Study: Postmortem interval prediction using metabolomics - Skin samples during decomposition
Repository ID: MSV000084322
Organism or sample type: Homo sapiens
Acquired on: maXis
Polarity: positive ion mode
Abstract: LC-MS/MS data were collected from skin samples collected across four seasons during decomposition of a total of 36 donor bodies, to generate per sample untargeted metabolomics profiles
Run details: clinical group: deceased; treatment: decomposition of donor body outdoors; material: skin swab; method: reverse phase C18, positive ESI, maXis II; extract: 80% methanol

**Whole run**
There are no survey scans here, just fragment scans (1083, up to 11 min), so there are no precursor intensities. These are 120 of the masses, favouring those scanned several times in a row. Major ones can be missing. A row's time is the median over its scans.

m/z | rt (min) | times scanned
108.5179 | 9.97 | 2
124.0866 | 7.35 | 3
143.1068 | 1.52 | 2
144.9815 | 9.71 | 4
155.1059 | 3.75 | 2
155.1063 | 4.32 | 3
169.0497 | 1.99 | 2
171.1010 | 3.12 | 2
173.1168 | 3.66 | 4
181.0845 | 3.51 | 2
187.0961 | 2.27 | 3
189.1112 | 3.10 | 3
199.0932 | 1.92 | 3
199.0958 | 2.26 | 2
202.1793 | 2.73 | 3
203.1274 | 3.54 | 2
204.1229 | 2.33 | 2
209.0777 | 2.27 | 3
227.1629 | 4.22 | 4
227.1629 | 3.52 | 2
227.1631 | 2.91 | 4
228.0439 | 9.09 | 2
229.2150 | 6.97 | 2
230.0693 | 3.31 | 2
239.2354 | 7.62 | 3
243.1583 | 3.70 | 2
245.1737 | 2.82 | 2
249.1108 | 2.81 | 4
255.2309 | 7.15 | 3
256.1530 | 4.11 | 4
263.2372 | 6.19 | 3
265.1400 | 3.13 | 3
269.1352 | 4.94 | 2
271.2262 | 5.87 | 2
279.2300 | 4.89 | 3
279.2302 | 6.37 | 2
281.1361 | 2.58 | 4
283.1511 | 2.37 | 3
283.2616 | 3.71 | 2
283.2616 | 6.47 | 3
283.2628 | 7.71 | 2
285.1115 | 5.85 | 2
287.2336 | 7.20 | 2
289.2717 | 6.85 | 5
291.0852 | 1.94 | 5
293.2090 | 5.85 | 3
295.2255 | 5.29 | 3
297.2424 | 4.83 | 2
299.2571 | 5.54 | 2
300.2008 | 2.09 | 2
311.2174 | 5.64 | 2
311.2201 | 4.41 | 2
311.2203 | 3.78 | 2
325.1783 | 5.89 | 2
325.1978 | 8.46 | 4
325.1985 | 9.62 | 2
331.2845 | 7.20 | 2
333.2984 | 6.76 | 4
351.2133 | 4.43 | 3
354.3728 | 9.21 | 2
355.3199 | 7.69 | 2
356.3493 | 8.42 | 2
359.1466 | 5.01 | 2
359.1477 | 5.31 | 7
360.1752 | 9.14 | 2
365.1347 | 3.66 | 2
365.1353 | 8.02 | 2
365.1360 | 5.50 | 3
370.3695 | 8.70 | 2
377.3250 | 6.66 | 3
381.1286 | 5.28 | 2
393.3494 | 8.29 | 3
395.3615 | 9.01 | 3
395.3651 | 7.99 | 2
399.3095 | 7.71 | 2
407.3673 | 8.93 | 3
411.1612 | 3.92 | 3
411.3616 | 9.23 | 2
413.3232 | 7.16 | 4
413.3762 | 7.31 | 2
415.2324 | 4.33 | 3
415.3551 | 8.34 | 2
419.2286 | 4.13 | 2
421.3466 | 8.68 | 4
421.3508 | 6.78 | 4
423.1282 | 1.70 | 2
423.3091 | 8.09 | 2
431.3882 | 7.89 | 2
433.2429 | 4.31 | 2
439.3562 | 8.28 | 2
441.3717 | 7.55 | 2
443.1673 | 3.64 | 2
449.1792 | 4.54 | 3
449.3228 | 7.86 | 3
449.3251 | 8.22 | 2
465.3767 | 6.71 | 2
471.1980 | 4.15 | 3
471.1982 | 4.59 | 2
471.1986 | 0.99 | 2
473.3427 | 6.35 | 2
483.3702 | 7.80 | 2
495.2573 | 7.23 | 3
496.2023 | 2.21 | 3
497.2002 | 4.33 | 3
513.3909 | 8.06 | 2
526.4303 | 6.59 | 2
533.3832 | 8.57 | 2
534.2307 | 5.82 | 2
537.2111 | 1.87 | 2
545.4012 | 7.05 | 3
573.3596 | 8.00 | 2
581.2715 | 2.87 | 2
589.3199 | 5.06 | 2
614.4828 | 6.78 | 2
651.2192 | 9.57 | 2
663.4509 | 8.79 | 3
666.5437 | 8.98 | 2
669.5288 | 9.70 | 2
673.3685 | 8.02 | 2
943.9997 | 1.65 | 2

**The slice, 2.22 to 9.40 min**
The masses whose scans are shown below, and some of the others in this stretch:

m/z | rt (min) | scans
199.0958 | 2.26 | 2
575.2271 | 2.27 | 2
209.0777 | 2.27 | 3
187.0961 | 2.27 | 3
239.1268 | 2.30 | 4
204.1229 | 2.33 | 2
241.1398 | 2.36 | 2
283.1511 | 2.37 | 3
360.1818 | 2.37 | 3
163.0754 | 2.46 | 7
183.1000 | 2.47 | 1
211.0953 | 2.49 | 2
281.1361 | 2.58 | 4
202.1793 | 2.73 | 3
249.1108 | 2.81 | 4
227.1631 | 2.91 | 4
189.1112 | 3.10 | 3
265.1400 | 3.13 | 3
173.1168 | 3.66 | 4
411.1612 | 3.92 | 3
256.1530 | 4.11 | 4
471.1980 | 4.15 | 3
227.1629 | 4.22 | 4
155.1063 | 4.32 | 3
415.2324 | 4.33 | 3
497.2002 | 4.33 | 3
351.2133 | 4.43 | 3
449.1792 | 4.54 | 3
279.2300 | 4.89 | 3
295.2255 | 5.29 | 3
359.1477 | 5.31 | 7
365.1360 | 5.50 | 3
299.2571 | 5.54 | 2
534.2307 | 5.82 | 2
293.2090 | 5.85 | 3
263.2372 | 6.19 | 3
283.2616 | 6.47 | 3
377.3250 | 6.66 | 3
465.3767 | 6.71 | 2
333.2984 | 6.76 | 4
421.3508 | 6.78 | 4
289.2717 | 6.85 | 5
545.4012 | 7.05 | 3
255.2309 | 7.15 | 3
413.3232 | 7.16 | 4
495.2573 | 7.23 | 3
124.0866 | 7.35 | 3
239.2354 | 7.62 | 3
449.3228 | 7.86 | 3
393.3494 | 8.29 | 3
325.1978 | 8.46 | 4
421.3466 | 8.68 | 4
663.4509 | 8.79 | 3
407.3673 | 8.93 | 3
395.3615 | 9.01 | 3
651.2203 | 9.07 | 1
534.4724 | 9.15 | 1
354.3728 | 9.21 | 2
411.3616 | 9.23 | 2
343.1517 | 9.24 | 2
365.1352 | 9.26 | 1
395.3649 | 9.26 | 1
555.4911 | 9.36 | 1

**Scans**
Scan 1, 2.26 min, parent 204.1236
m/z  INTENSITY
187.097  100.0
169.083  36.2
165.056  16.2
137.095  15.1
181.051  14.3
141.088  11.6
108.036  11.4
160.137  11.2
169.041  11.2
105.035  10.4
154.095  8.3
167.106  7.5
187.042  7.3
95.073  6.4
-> The ion is C9H18NO4+. This scan alone may not settle the call.

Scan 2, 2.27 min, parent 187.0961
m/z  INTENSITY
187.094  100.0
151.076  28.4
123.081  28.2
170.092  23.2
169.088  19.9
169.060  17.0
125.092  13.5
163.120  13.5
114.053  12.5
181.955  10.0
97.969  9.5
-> Ion formula probably C9H15O4+. This scan alone may not settle the call.

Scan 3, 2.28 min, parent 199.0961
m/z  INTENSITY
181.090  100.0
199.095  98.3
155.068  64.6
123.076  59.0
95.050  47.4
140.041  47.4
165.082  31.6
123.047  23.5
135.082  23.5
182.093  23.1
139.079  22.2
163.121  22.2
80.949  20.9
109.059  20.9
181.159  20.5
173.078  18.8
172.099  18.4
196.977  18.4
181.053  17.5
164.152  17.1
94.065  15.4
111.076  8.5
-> The ion is C10H15O4+. This scan alone may not settle the call. Some main peaks are unassigned, so the spectrum may be mixed.

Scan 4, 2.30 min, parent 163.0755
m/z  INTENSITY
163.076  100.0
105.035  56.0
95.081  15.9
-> The ion is C10H11O2+. This scan alone may not settle the call. Estimated probability 0.95.
Possible structures (probability): Allyl benzoate, C=CCOC(=O)c1ccccc1 as [M+H]+, p=30%; Benzoylacetone, CC(=O)CC(=O)c1ccccc1 as [M+H]+, p=9%; 3-hydroxypropyl benzoate, O=C(OCCCO)c1ccccc1 as [M+H-H2O]+, p=5%; something else, p=56%
Peak assignments: m/z 105.035 C7H5O+ loss of C3H6O; m/z 163.076 C10H11O2+ precursor

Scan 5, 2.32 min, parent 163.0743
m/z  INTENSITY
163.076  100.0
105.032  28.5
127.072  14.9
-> The ion is C10H11O2+. This scan alone may not settle the call. Estimated probability 0.98.
Possible structures (probability): Benzoylacetone, CC(=O)CC(=O)c1ccccc1 as [M+H]+, p=35%; Allyl benzoate, C=CCOC(=O)c1ccccc1 as [M+H]+, p=18%; 3-hydroxypropyl benzoate, O=C(OCCCO)c1ccccc1 as [M+H-H2O]+, p=5%; something else, p=42%
Peak assignments: m/z 105.032 C7H5O+ loss of C3H6O; m/z 163.076 C10H11O2+ precursor

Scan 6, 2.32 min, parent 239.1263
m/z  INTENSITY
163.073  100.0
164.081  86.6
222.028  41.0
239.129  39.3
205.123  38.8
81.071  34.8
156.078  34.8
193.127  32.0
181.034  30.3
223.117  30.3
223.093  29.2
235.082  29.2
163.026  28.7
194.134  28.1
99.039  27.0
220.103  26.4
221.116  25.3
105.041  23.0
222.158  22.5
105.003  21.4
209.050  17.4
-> The ion is C13H19O4+. This scan alone may not settle the call.

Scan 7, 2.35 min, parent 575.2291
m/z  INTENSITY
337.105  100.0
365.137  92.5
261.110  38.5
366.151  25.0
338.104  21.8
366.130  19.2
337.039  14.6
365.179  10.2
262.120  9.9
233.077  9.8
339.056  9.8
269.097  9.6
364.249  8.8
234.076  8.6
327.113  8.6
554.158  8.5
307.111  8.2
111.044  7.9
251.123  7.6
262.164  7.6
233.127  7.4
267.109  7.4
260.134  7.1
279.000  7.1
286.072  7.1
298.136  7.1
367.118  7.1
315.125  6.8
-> Ion formula probably C31H36NaO9+. This scan alone may not settle the call. Estimated probability 0.65.
Peak assignments: m/z 111.044 C6H7O2+; m/z 233.077 C11H14NaO4+; m/z 251.123 C12H20NaO4+; m/z 267.109 C10H19O8+; m/z 315.125 C18H19O5+

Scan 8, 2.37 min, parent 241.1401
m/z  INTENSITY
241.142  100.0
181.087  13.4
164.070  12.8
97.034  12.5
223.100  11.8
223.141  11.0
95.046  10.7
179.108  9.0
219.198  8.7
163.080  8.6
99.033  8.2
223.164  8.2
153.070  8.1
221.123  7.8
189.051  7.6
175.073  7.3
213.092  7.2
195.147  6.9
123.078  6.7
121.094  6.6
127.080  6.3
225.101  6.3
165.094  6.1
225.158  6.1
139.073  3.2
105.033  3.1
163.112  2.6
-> Ion formula probably C13H21O4+. The call may need more than this one scan.

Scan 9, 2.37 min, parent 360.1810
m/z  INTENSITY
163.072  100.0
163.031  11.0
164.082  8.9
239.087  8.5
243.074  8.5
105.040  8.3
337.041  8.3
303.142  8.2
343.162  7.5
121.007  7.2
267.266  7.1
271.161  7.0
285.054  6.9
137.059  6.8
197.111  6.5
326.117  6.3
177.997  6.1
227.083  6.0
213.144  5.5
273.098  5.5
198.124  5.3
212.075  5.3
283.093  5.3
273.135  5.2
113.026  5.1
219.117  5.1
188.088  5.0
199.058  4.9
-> Ion formula probably C20H26NO5+. Some main peaks are unassigned, so the spectrum may be mixed.

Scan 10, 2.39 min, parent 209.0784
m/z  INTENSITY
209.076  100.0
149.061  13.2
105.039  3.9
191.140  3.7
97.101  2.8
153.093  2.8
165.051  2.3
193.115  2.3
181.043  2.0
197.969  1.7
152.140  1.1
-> Ranked ion formulas (unconfirmed): C11H13O4+, score 0.15. Low-mass fragments fit 97.101 C7H13+.

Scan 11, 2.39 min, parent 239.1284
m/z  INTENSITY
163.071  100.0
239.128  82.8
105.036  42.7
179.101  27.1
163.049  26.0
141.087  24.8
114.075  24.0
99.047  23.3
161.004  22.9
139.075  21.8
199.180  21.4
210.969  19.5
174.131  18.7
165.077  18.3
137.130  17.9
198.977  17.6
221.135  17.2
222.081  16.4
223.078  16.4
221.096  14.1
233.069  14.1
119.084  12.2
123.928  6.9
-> The ion is C13H19O4+. This scan alone may not settle the call. Some main peaks are unassigned, so the spectrum may be mixed.

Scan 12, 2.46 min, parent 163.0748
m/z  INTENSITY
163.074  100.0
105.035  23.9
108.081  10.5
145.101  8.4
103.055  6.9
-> Likely formula C10H10O2 ([M+H]+, ion C10H11O2+). Estimated probability 0.85.
Possible structures for C10H10O2 [M+H]+ (probability): Benzoylacetone, CC(=O)CC(=O)c1ccccc1, p=30%; Allyl benzoate, C=CCOC(=O)c1ccccc1, p=11%; [6-(2-methoxyethenyl)cyclohexa-2,4-dien-1-ylidene]methanone, COC=CC1C=CC=CC1=C=O, p=6%; something else, p=53%
Peak assignments: m/z 103.055 C8H7+ loss of C2H4O2; m/z 105.035 C7H5O+ loss of C3H6O; m/z 163.074 C10H11O2+ precursor

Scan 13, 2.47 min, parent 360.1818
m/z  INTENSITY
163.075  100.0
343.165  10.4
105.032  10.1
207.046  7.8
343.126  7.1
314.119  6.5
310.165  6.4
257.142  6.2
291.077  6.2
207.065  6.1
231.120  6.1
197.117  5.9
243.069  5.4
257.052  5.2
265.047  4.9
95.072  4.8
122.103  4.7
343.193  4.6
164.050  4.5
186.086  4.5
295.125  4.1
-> The ion is C20H26NO5+. This scan alone may not settle the call. Estimated probability 0.92.
Peak assignments: m/z 163.075 C10H11O2+ loss of C10H15NO3; m/z 197.117 C11H17O3+ loss of C9H9NO2; m/z 207.065 C11H11O4+ loss of C9H15NO; m/z 231.120 C11H19O5+ loss of C9H7N; m/z 310.165 C16H24NO5+ loss of C4H2

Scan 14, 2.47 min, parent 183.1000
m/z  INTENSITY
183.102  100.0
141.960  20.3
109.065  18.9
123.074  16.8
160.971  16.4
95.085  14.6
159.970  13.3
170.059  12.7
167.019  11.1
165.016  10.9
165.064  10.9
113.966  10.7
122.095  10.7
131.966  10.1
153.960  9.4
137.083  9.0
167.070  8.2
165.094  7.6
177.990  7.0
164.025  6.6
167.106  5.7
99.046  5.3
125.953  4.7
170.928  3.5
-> Ion formula probably C10H15O3+. This scan alone may not settle the call.

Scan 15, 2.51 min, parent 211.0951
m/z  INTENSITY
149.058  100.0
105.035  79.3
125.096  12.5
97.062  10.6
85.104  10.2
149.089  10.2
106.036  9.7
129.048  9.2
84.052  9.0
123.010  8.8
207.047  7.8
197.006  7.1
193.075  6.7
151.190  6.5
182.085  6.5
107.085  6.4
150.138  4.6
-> Likely 2-(2-Hydroxyethoxy)ethyl benzoate, O=C(OCCOCCO)c1ccccc1 (C11H14O4, [M+H]+). Estimated probability 0.71. Likely class: Benzene and substituted derivatives. This scan alone may not settle the call.
Possible structures for C11H14O4 [M+H]+ (probability): 2-(2-Hydroxyethoxy)ethyl benzoate, O=C(OCCOCCO)c1ccccc1, p=71%; something else, p=29%
Peak assignments: m/z 105.035 C7H5O+ benzoyl; m/z 107.085 C8H11+ loss of C3H4O4; m/z 125.096 C8H13O+ loss of C3H2O3; m/z 149.058 C9H9O2+ loss of C2H6O2

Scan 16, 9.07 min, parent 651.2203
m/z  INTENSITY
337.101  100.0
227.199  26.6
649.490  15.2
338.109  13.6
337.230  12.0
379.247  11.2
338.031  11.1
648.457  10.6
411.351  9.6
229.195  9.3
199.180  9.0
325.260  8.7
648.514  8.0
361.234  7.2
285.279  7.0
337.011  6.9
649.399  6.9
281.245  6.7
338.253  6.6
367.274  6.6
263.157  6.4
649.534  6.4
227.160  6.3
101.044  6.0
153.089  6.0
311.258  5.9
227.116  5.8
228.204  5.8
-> The ion is C36H36NaO10+. This scan alone may not settle the call. Estimated probability 0.96.

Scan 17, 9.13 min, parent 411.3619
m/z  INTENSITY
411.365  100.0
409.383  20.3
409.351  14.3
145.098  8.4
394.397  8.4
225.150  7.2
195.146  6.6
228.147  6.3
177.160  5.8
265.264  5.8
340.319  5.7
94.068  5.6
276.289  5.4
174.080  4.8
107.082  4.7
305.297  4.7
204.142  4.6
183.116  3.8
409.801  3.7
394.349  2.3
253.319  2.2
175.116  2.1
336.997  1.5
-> Ion formula probably C29H47O+. This scan alone may not settle the call.

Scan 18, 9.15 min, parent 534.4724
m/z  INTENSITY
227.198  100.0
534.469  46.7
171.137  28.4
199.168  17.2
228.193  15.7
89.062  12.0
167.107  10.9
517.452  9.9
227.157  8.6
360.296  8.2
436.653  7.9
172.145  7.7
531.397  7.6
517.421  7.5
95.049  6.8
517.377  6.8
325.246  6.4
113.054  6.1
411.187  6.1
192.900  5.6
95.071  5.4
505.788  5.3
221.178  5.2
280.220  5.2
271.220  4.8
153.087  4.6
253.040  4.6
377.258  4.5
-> Ranked ion formulas (unconfirmed): C30H64NO6+, score 0.34.

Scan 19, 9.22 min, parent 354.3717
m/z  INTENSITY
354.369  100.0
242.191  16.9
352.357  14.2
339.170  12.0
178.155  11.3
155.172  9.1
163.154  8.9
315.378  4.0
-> Ion formula probably C23H48NO+. This scan alone may not settle the call.

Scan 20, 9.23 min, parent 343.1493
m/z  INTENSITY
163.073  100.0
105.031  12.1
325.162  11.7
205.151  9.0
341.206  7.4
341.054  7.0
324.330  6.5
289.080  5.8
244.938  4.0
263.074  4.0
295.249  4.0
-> Ion formula probably C20H23O5+. This scan alone may not settle the call. Some main peaks are unassigned, so the spectrum may be mixed.

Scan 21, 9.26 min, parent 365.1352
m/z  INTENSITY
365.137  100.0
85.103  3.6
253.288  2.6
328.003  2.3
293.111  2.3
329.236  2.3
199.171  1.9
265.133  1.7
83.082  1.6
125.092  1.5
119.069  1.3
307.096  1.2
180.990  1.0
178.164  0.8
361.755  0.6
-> The ion is C20H22NaO5+. Another ion of the same compound would help confirm this.

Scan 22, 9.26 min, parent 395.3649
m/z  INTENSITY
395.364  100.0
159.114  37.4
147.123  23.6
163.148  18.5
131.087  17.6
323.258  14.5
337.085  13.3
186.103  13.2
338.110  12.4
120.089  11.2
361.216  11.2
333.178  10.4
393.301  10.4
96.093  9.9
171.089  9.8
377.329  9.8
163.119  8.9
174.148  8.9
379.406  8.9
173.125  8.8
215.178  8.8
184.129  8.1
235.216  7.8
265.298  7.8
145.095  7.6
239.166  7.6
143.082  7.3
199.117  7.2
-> Ion formula probably C29H47+. This scan alone may not settle the call. Some main peaks are unassigned, so the spectrum may be mixed.

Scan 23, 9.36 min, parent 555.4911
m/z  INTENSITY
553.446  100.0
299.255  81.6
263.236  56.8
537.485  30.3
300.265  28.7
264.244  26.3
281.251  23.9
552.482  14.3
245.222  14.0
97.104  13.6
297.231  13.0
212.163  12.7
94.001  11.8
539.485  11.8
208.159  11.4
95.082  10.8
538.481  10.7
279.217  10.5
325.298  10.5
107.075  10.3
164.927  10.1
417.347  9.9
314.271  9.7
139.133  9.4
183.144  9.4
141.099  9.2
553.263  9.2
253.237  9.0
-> The ion is C34H67O5+. This scan alone may not settle the call.

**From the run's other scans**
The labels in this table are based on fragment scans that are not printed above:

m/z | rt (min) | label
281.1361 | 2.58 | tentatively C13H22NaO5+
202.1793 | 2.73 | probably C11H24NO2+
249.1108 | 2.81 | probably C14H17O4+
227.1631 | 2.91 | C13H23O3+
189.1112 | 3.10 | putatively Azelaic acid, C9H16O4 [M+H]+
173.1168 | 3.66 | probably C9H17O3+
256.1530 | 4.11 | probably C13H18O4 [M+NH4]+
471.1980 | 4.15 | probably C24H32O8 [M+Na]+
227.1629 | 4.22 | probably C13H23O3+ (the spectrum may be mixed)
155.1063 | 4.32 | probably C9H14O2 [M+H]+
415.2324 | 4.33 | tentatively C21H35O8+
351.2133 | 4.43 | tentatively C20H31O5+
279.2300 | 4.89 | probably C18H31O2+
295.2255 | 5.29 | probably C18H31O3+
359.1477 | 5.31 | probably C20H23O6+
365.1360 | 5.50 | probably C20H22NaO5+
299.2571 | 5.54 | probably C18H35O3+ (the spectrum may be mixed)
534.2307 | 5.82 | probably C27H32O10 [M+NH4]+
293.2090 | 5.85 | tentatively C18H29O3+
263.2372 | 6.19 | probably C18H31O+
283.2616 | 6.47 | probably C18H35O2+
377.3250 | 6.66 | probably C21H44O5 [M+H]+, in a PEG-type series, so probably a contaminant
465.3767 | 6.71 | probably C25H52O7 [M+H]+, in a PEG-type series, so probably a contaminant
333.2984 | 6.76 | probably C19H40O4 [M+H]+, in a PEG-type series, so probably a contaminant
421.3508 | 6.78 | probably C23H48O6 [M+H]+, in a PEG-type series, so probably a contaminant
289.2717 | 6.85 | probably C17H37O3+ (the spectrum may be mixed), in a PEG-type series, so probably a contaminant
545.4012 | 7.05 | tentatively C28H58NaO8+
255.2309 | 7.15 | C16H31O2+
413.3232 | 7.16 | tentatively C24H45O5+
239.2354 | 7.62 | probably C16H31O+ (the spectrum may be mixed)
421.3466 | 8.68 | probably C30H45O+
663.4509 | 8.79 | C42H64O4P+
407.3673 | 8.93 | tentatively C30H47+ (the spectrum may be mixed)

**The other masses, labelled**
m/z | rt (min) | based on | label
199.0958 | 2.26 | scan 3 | probably C10H15O4+ (the spectrum may be mixed)
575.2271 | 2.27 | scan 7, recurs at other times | tentatively C31H36NaO9+ (perhaps background, or a peak's tail)
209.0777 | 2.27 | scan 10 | no label
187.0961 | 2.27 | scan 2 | tentatively C9H15O4+
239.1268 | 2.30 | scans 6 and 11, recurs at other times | probably C13H19O4+ (perhaps background, or a peak's tail)
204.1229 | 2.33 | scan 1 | probably C9H18NO4+
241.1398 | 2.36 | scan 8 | tentatively C13H21O4+
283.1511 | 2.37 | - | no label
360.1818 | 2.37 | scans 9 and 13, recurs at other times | tentatively C20H26NO5+ (the spectrum may be mixed) (perhaps background, or a peak's tail)
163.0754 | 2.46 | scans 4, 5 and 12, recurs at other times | probably C10H10O2 [M+H]+ (perhaps background, or a peak's tail)
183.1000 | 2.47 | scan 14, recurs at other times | tentatively C10H15O3+ (perhaps background, or a peak's tail)
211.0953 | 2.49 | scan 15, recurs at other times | likely 2-(2-Hydroxyethoxy)ethyl benzoate, C11H14O4 [M+H]+, usually a lab contaminant (perhaps background, or a peak's tail)
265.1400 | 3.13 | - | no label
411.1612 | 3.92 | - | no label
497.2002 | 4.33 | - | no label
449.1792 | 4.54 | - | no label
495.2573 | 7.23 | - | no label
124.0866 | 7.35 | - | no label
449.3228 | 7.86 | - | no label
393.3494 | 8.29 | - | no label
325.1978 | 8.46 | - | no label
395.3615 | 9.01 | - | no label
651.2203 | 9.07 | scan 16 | probably C36H36NaO10+
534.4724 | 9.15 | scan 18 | no label
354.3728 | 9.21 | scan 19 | tentatively C23H48NO+
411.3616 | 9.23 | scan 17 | tentatively C29H47O+
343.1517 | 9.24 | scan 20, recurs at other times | tentatively C20H23O5+ (the spectrum may be mixed) (perhaps background, or a peak's tail)
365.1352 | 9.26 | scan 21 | probably C20H22NaO5+
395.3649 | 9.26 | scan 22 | tentatively C29H47+ (the spectrum may be mixed)
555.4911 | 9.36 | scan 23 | probably C34H67O5+